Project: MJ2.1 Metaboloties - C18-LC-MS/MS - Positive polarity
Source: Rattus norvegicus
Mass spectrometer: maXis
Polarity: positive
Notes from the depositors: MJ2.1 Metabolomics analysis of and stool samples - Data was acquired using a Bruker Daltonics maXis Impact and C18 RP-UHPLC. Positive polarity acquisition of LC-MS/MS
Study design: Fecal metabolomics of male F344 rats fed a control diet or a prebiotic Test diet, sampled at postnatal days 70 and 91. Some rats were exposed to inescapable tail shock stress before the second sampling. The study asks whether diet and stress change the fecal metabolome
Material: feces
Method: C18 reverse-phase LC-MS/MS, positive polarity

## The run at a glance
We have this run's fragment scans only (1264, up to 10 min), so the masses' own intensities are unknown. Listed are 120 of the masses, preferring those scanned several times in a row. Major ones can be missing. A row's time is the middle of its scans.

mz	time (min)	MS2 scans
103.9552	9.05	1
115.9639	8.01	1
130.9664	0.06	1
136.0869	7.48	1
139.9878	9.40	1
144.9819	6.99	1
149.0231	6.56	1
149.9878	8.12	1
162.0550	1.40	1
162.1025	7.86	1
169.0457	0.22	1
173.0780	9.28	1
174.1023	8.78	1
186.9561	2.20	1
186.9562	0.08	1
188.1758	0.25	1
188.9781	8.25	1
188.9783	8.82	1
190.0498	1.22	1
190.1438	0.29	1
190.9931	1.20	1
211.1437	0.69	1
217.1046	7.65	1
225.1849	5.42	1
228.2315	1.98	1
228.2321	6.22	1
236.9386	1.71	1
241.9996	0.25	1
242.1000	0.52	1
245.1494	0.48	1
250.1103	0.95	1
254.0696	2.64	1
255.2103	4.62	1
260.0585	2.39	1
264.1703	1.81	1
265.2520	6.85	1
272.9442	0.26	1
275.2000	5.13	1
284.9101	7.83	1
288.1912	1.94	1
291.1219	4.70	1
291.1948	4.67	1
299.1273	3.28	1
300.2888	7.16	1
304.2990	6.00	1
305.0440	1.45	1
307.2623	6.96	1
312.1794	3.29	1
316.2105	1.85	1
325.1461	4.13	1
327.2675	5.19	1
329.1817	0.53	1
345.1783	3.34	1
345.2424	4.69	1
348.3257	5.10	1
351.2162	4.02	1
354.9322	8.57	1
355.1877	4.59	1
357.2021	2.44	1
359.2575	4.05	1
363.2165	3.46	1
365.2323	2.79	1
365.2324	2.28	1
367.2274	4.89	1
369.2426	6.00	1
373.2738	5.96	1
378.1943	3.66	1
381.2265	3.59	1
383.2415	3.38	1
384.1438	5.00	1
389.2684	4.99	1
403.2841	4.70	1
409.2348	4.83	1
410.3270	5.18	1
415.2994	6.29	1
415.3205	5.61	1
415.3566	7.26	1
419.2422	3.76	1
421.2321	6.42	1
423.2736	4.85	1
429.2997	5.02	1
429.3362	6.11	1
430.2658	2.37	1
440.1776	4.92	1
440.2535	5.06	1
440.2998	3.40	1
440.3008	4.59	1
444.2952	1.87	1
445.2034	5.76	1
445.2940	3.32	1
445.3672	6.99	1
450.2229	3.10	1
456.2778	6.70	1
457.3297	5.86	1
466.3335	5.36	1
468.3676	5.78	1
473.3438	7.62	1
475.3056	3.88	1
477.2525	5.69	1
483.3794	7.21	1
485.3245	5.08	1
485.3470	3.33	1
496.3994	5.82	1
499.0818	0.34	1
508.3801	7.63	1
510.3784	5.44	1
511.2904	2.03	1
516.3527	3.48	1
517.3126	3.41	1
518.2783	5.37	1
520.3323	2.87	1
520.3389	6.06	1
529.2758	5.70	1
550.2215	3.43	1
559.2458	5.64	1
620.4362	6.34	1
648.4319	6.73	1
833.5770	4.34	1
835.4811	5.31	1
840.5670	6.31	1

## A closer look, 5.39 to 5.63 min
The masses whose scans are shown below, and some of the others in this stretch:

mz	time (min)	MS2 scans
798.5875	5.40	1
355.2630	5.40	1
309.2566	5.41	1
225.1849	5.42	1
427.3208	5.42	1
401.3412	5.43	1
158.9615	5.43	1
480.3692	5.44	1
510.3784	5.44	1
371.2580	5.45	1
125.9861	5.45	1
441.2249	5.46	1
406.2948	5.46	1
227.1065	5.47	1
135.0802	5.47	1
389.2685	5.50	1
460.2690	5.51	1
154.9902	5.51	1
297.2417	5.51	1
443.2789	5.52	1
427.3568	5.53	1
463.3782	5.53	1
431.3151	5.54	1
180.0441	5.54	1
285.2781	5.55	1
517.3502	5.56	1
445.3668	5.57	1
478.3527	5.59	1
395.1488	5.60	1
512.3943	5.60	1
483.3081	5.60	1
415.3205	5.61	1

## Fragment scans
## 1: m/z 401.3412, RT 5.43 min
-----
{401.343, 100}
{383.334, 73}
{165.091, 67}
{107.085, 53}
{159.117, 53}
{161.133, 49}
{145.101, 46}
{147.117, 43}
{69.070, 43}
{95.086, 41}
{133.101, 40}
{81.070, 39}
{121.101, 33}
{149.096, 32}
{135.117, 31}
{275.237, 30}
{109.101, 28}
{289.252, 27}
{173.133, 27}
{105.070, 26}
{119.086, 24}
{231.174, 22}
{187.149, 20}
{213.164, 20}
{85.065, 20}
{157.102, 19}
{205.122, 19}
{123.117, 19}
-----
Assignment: The ion is C27H45O2+. Confidence 1.00.
Peak assignments:
401.343 = C27H45O2+ (precursor)
289.252 = C20H33O+
275.237 = C19H31O+
231.174 = C16H23O+
213.164 = C16H21+
205.122 = C13H17O2+
187.149 = C14H19+
173.133 = C13H17+
165.091 = C10H13O2+
161.133 = C12H17+
159.117 = C12H15+
157.102 = C12H13+
149.096 = C10H13O+
147.117 = C11H15+
145.101 = C11H13+
135.117 = C10H15+
133.101 = C10H13+
123.117 = C9H15+
121.101 = C9H13+
119.086 = C9H11+
109.101 = C8H13+
107.085 = C8H11+
105.070 = C8H9+
95.086 = C7H11+
85.065 = C5H9O+
81.070 = C6H9+
69.070 = C5H9+
Structure candidates for C27H44O2 [M+H]+, most likely first:
0.23 Calcidiol, C=C1CCC(O)CC1=CC=C1CCCC2(C)C1CCC2C(C)CCCC(C)(C)O
0.10 cholesta-5,7-dien-3beta,25-diol, CC(CCCC(C)(C)O)C1CCC2C3=CC=C4CC(O)CCC4(C)C3CCC21C
0.06 CC(CO)CCCC(C)C1C(=O)CC2C3CC=C4CCCCC4(C)C3CCC21C
0.05 C=C(C)CCCC(C)(O)C1CCC2C3CC=C4CC(O)CCC4(C)C3CCC21C
0.05 CC(C)CC=CC(CO)C1CCC2C3CC=C4CC(O)CCC4(C)C3CCC12C
0.51 something else

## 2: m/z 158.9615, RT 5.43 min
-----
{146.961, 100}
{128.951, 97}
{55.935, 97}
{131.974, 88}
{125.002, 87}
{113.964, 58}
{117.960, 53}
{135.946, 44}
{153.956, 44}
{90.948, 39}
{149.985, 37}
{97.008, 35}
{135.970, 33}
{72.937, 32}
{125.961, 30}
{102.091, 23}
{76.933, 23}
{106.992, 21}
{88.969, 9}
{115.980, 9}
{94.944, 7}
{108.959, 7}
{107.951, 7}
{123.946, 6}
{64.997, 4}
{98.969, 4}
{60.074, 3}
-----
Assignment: Reads as salt cluster ion. Confidence 0.80.

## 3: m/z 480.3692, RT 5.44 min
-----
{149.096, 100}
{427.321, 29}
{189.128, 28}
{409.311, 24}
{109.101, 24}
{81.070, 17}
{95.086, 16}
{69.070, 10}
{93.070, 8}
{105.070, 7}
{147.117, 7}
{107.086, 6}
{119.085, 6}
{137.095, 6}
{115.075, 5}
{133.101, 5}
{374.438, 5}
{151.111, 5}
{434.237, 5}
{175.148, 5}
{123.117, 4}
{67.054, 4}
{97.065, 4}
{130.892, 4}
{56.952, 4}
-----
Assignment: Likely formula C28H46O5 ([M+NH4]+, ion C28H50NO5+). Confidence 0.86.
Peak assignments:
427.321 = C28H43O3+
409.311 = C28H41O2+
189.128 = C13H17O+
175.148 = C13H19+
151.111 = C10H15O+
149.096 = C10H13O+
147.117 = C11H15+
137.095 = C9H13O+
133.101 = C10H13+
123.117 = C9H15+
119.085 = C9H11+
115.075 = C6H11O2+
109.101 = C8H13+
107.086 = C8H11+
105.070 = C8H9+
95.086 = C7H11+
93.070 = C7H9+
81.070 = C6H9+
69.070 = C5H9+
67.054 = C5H7+

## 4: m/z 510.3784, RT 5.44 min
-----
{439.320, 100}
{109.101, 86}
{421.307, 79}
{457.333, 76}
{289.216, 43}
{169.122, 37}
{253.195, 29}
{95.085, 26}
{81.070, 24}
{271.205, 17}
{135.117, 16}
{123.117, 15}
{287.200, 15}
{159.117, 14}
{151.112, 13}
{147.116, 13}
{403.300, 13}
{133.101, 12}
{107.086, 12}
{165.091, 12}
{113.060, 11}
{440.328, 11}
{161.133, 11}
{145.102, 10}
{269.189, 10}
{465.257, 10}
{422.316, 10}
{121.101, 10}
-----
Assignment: Likely formula C29H48O6 ([M+NH4]+, ion C29H52NO6+). Confidence 0.88.
Peak assignments:
457.333 = C29H45O4+
440.328 = C29H44O3+•
439.320 = C29H43O3+
289.216 = C19H29O2+
271.205 = C19H27O+
269.189 = C19H25O+
253.195 = C19H25+
169.122 = C10H17O2+
165.091 = C10H13O2+
161.133 = C12H17+
159.117 = C12H15+
151.112 = C10H15O+
147.116 = C11H15+
145.102 = C11H13+
135.117 = C10H15+
133.101 = C10H13+
123.117 = C9H15+
121.101 = C9H13+
113.060 = C6H9O2+
109.101 = C8H13+
107.086 = C8H11+
95.085 = C7H11+
81.070 = C6H9+

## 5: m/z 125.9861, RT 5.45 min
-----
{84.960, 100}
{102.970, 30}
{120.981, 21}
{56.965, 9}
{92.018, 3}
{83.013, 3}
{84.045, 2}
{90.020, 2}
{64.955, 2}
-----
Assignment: Likely calcium adduct ion: CaC3H4NO2+. Confidence 0.65.

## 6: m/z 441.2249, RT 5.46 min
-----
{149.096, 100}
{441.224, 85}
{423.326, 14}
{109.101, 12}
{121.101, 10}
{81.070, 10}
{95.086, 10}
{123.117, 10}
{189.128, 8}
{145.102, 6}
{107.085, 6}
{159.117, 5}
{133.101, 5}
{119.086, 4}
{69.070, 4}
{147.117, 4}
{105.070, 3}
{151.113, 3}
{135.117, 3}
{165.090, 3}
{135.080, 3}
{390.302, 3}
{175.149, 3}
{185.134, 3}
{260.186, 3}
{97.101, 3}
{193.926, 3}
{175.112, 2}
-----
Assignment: Likely formula C24H34O6 ([M+Na]+, ion C24H34NaO6+). Confidence 0.86.
Peak assignments:
441.224 = C24H34NaO6+ (precursor)
189.128 = C13H17O+
159.117 = C12H15+
149.096 = C10H13O+
145.102 = C11H13+
133.101 = C10H13+
123.117 = C9H15+
121.101 = C9H13+
119.086 = C9H11+
109.101 = C8H13+
107.085 = C8H11+
95.086 = C7H11+
81.070 = C6H9+
69.070 = C5H9+

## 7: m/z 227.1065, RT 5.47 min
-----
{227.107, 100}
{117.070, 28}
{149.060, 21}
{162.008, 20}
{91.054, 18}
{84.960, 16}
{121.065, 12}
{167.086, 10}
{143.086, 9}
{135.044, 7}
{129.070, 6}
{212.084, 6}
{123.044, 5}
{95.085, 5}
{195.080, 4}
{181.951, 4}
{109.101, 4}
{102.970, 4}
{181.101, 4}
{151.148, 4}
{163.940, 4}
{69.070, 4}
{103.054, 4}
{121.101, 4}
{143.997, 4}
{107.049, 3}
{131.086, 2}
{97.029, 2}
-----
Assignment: [M+H]+ of C15H14O2; a weak lead is Pinosylvin methyl ether, COc1cc(O)cc(C=Cc2ccccc2)c1 or something close to it. Confidence 0.51.
Peak assignments:
227.107 = C15H15O2+ (precursor)
212.084 = C14H12O2+•
195.080 = C14H11O+
181.101 = C14H13+
167.086 = C13H11+
149.060 = C9H9O2+
143.086 = C11H11+
135.044 = C8H7O2+
131.086 = C10H11+
129.070 = C10H9+
123.044 = C7H7O2+
121.065 = C8H9O+
117.070 = C9H9+
107.049 = C7H7O+
103.054 = C8H7+
97.029 = C5H5O2+
95.085 = C7H11+
91.054 = C7H7+
69.070 = C5H9+
Structure candidates for C15H14O2 [M+H]+, most likely first:
0.32 Pinosylvin methyl ether, COc1cc(O)cc(C=Cc2ccccc2)c1
0.68 something else

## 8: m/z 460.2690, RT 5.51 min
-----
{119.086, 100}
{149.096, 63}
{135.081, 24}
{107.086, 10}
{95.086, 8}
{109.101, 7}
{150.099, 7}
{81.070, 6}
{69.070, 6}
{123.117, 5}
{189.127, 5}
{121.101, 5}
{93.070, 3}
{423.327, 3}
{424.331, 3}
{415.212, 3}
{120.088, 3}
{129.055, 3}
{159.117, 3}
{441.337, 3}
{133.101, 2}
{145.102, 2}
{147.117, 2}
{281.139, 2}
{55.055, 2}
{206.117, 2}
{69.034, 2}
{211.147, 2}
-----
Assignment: Likely formula C26H34O6 ([M+NH4]+, ion C26H38NO6+). Confidence 0.72.
Peak assignments:
189.127 = C13H17O+
149.096 = C10H13O+
135.081 = C9H11O+
123.117 = C9H15+
121.101 = C9H13+
119.086 = C9H11+
109.101 = C8H13+
107.086 = C8H11+
95.086 = C7H11+
81.070 = C6H9+
69.070 = C5H9+

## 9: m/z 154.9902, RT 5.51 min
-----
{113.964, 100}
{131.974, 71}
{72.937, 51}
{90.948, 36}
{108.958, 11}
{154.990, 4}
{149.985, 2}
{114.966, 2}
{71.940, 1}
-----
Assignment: Reads as inorganic or metal-containing ion. Confidence 0.80.

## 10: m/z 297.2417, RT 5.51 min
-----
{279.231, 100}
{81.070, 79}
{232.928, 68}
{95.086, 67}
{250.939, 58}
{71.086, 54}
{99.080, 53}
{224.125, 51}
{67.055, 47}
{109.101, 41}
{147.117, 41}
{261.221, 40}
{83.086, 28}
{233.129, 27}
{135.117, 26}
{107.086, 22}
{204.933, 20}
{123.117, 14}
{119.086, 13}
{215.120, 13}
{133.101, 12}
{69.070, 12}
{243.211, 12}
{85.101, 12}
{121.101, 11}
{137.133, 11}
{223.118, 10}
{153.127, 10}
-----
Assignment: The ion is C18H33O3+. Confidence 1.00.
Peak assignments:
279.231 = C18H31O2+
261.221 = C18H29O+
243.211 = C18H27+
153.127 = C10H17O+
147.117 = C11H15+
137.133 = C10H17+
135.117 = C10H15+
133.101 = C10H13+
123.117 = C9H15+
121.101 = C9H13+
119.086 = C9H11+
109.101 = C8H13+
107.086 = C8H11+
99.080 = C6H11O+
95.086 = C7H11+
85.101 = C6H13+
83.086 = C6H11+
81.070 = C6H9+
71.086 = C5H11+
69.070 = C5H9+
67.055 = C5H7+

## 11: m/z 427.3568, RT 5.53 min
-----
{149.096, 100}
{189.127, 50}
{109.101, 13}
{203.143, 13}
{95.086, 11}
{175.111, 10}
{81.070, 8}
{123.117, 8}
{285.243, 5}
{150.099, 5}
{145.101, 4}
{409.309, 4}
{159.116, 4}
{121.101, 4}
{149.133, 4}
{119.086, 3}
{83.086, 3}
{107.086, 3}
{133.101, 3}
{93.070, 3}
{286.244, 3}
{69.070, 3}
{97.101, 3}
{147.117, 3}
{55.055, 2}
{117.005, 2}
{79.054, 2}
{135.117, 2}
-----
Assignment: Likely formula C29H46O2 ([M+H]+, ion C29H47O2+). Confidence 0.84. Likely class: Prenol lipids.
Peak assignments:
203.143 = C14H19O+
189.127 = C13H17O+
175.111 = C12H15O+
159.116 = C12H15+
149.096 = C10H13O+
145.101 = C11H13+
123.117 = C9H15+
121.101 = C9H13+
109.101 = C8H13+
95.086 = C7H11+
81.070 = C6H9+
Structure candidates for C29H46O2 [M+H]+, most likely first:
0.14 CC(C)=CCCC(C)=CCCC(C)CCCC1(C)CCc2c(C)c(O)c(C)c(C)c2O1
0.09 CC(=CCCC1(C)CCc2c(C)cc(C)c(C)c2O1)CCC=C(C)CCCC(C)CO (in silico)
0.77 something else

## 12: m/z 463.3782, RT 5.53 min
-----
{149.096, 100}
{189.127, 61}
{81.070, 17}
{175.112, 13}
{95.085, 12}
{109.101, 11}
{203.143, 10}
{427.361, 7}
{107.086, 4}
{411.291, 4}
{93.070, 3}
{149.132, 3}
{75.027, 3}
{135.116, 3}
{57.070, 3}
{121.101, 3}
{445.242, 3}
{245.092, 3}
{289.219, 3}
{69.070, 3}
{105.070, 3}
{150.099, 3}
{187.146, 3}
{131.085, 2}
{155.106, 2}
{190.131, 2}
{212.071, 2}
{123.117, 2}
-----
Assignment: Likely formula C29H50O4 ([M+H]+, ion C29H51O4+). Confidence 0.86.
Peak assignments:
203.143 = C14H19O+
189.127 = C13H17O+
175.112 = C12H15O+
149.096 = C10H13O+
109.101 = C8H13+
95.085 = C7H11+
81.070 = C6H9+

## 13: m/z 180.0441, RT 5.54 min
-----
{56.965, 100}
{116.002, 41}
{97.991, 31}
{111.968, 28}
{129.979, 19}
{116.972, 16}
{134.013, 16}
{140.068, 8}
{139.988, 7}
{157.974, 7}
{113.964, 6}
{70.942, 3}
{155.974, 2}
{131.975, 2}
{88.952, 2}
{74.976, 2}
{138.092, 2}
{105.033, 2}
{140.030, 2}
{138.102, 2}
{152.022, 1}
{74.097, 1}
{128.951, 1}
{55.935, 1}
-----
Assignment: Likely calcium adduct ion: CaC6H10N3O+. Confidence 0.52.

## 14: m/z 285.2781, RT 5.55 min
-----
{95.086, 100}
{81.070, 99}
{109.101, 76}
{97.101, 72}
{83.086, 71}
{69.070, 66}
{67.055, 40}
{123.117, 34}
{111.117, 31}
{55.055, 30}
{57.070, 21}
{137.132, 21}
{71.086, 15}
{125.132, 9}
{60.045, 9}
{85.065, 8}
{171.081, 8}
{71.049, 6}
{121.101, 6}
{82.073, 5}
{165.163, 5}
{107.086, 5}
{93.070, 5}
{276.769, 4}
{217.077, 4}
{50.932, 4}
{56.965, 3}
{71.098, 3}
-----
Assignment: The ion is C18H37O2+. Confidence 1.00.
Peak assignments:
137.132 = C10H17+
125.132 = C9H17+
123.117 = C9H15+
121.101 = C9H13+
111.117 = C8H15+
109.101 = C8H13+
107.086 = C8H11+
97.101 = C7H13+
95.086 = C7H11+
93.070 = C7H9+
85.065 = C5H9O+
83.086 = C6H11+
81.070 = C6H9+
71.086 = C5H11+
71.049 = C4H7O+
69.070 = C5H9+
67.055 = C5H7+
57.070 = C4H9+
55.055 = C4H7+

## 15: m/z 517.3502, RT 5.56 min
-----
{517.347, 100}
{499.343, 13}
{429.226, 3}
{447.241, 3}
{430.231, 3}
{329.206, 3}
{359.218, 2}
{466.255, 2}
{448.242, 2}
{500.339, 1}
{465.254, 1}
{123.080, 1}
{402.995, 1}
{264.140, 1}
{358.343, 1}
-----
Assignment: Tentative composition C29H50NaO6+. This scan alone may not settle the call.

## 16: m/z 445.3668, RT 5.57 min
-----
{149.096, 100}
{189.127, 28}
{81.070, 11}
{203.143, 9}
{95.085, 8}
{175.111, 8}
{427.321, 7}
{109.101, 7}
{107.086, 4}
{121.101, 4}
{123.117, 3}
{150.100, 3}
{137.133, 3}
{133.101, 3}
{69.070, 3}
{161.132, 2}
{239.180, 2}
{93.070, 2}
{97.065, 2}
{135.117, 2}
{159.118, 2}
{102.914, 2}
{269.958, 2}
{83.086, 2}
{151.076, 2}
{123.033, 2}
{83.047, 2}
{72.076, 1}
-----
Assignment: Likely formula C29H48O3 ([M+H]+, ion C29H49O3+). Confidence 0.71. Likely class: Prenol lipids.
Peak assignments:
203.143 = C14H19O+
189.127 = C13H17O+
175.111 = C12H15O+
149.096 = C10H13O+
109.101 = C8H13+
95.085 = C7H11+
81.070 = C6H9+
Structure candidates for C29H48O3 [M+H]+, most likely first:
0.12 Cc1cc(C)c2c(c1C)OC(C)(CCCC(C)CCCC(C)CCCC(C)C(=O)O)CC2 (in silico)
0.88 something else

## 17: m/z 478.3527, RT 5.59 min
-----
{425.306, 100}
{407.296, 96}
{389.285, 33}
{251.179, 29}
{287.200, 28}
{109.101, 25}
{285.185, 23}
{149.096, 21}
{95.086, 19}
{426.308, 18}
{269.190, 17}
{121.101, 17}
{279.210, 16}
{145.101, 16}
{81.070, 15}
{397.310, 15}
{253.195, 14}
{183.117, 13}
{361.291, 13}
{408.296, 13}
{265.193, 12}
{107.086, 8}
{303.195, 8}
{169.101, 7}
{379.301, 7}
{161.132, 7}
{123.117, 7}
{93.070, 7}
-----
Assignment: Likely formula C28H44O5 ([M+NH4]+, ion C28H48NO5+). Confidence 0.95.
Peak assignments:
425.306 = C28H41O3+
407.296 = C28H39O2+
397.310 = C27H41O2+
389.285 = C28H37O+
379.301 = C27H39O+
361.291 = C27H37+
303.195 = C19H27O3+
287.200 = C19H27O2+
253.195 = C19H25+
251.179 = C19H23+
183.117 = C14H15+
169.101 = C13H13+
161.132 = C12H17+
149.096 = C10H13O+
145.101 = C11H13+
123.117 = C9H15+
121.101 = C9H13+
109.101 = C8H13+
107.086 = C8H11+
95.086 = C7H11+
93.070 = C7H9+
81.070 = C6H9+

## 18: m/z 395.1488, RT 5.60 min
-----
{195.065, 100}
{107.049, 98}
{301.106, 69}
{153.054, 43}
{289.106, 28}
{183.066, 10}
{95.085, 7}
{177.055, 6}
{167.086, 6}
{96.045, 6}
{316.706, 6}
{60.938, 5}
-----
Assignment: The ion is C23H23O6+. Confidence 1.00. Likely class: Diarylheptanoids.
Peak assignments:
301.106 = C17H17O5+
289.106 = C16H17O5+
195.065 = C10H11O4+
183.066 = C9H11O4+
177.055 = C10H9O3+
167.086 = C13H11+
153.054 = C8H9O3+
107.049 = C7H7O+
95.085 = C7H11+

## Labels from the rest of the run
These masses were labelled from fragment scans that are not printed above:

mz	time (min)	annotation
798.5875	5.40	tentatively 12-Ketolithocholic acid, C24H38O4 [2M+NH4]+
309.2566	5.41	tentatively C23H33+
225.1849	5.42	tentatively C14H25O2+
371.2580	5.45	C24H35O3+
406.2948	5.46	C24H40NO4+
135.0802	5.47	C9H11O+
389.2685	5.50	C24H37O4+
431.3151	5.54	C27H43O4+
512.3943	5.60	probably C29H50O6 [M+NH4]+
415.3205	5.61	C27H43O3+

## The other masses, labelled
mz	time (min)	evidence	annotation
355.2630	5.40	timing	probably [M+H-2H2O]+ of the molecule that gives 798.5875 (tentatively 12-Ketolithocholic acid)
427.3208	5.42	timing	probably [M+H-2H2O]+ of the molecule that gives 480.3692 (C28H46O5)
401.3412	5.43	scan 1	C27H45O2+
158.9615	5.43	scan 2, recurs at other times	probably a salt cluster ion (perhaps background, or a peak's tail)
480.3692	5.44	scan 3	probably C28H46O5 [M+NH4]+
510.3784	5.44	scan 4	probably C29H48O6 [M+NH4]+
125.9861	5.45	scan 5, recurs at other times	probably a calcium adduct ion (perhaps background, or a peak's tail)
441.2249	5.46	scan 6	probably C24H34O6 [M+Na]+
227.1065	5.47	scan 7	tentatively Pinosylvin methyl ether or an isomer, C15H14O2 [M+H]+
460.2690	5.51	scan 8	probably C26H34O6 [M+NH4]+
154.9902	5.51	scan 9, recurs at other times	probably an inorganic or metal-containing ion (perhaps background, or a peak's tail)
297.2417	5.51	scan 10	C18H33O3+
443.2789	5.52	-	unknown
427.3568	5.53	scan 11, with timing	probably [M+H-2H2O]+ of the molecule that gives 463.3782 (C29H50O4)
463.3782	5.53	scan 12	probably C29H50O4 [M+H]+
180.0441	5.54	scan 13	probably a calcium adduct ion
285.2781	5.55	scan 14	C18H37O2+
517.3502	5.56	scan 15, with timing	probably [M+Na]+ of the molecule that gives 512.3943 (C29H50O6)
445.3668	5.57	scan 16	probably C29H48O3 [M+H]+
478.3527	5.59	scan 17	probably C28H44O5 [M+NH4]+
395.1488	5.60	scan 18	C23H23O6+
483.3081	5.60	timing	probably [M+Na]+ of the molecule that gives 478.3527 (C28H44O5)

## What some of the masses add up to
- At 5.40 min, 2 masses probably come from one molecule, tentatively 12-Ketolithocholic acid (C24H38O4): 798.5875 [2M+NH4]+ and 355.2630 [M+H-2H2O]+.
- At 5.44 min, 2 masses probably come from one molecule, C28H46O5: 480.3692 [M+NH4]+ and 427.3208 [M+H-2H2O]+.
- At 5.53 min, 2 masses probably come from one molecule, C29H50O4: 463.3782 [M+H]+ and 427.3568 [M+H-2H2O]+.
- At 5.59 min, 2 masses probably come from one molecule, C28H44O5: 478.3527 [M+NH4]+ and 483.3081 [M+Na]+.
- At 5.60 min, 2 masses probably come from one molecule, C29H50O6: 512.3943 [M+NH4]+ and 517.3502 [M+Na]+.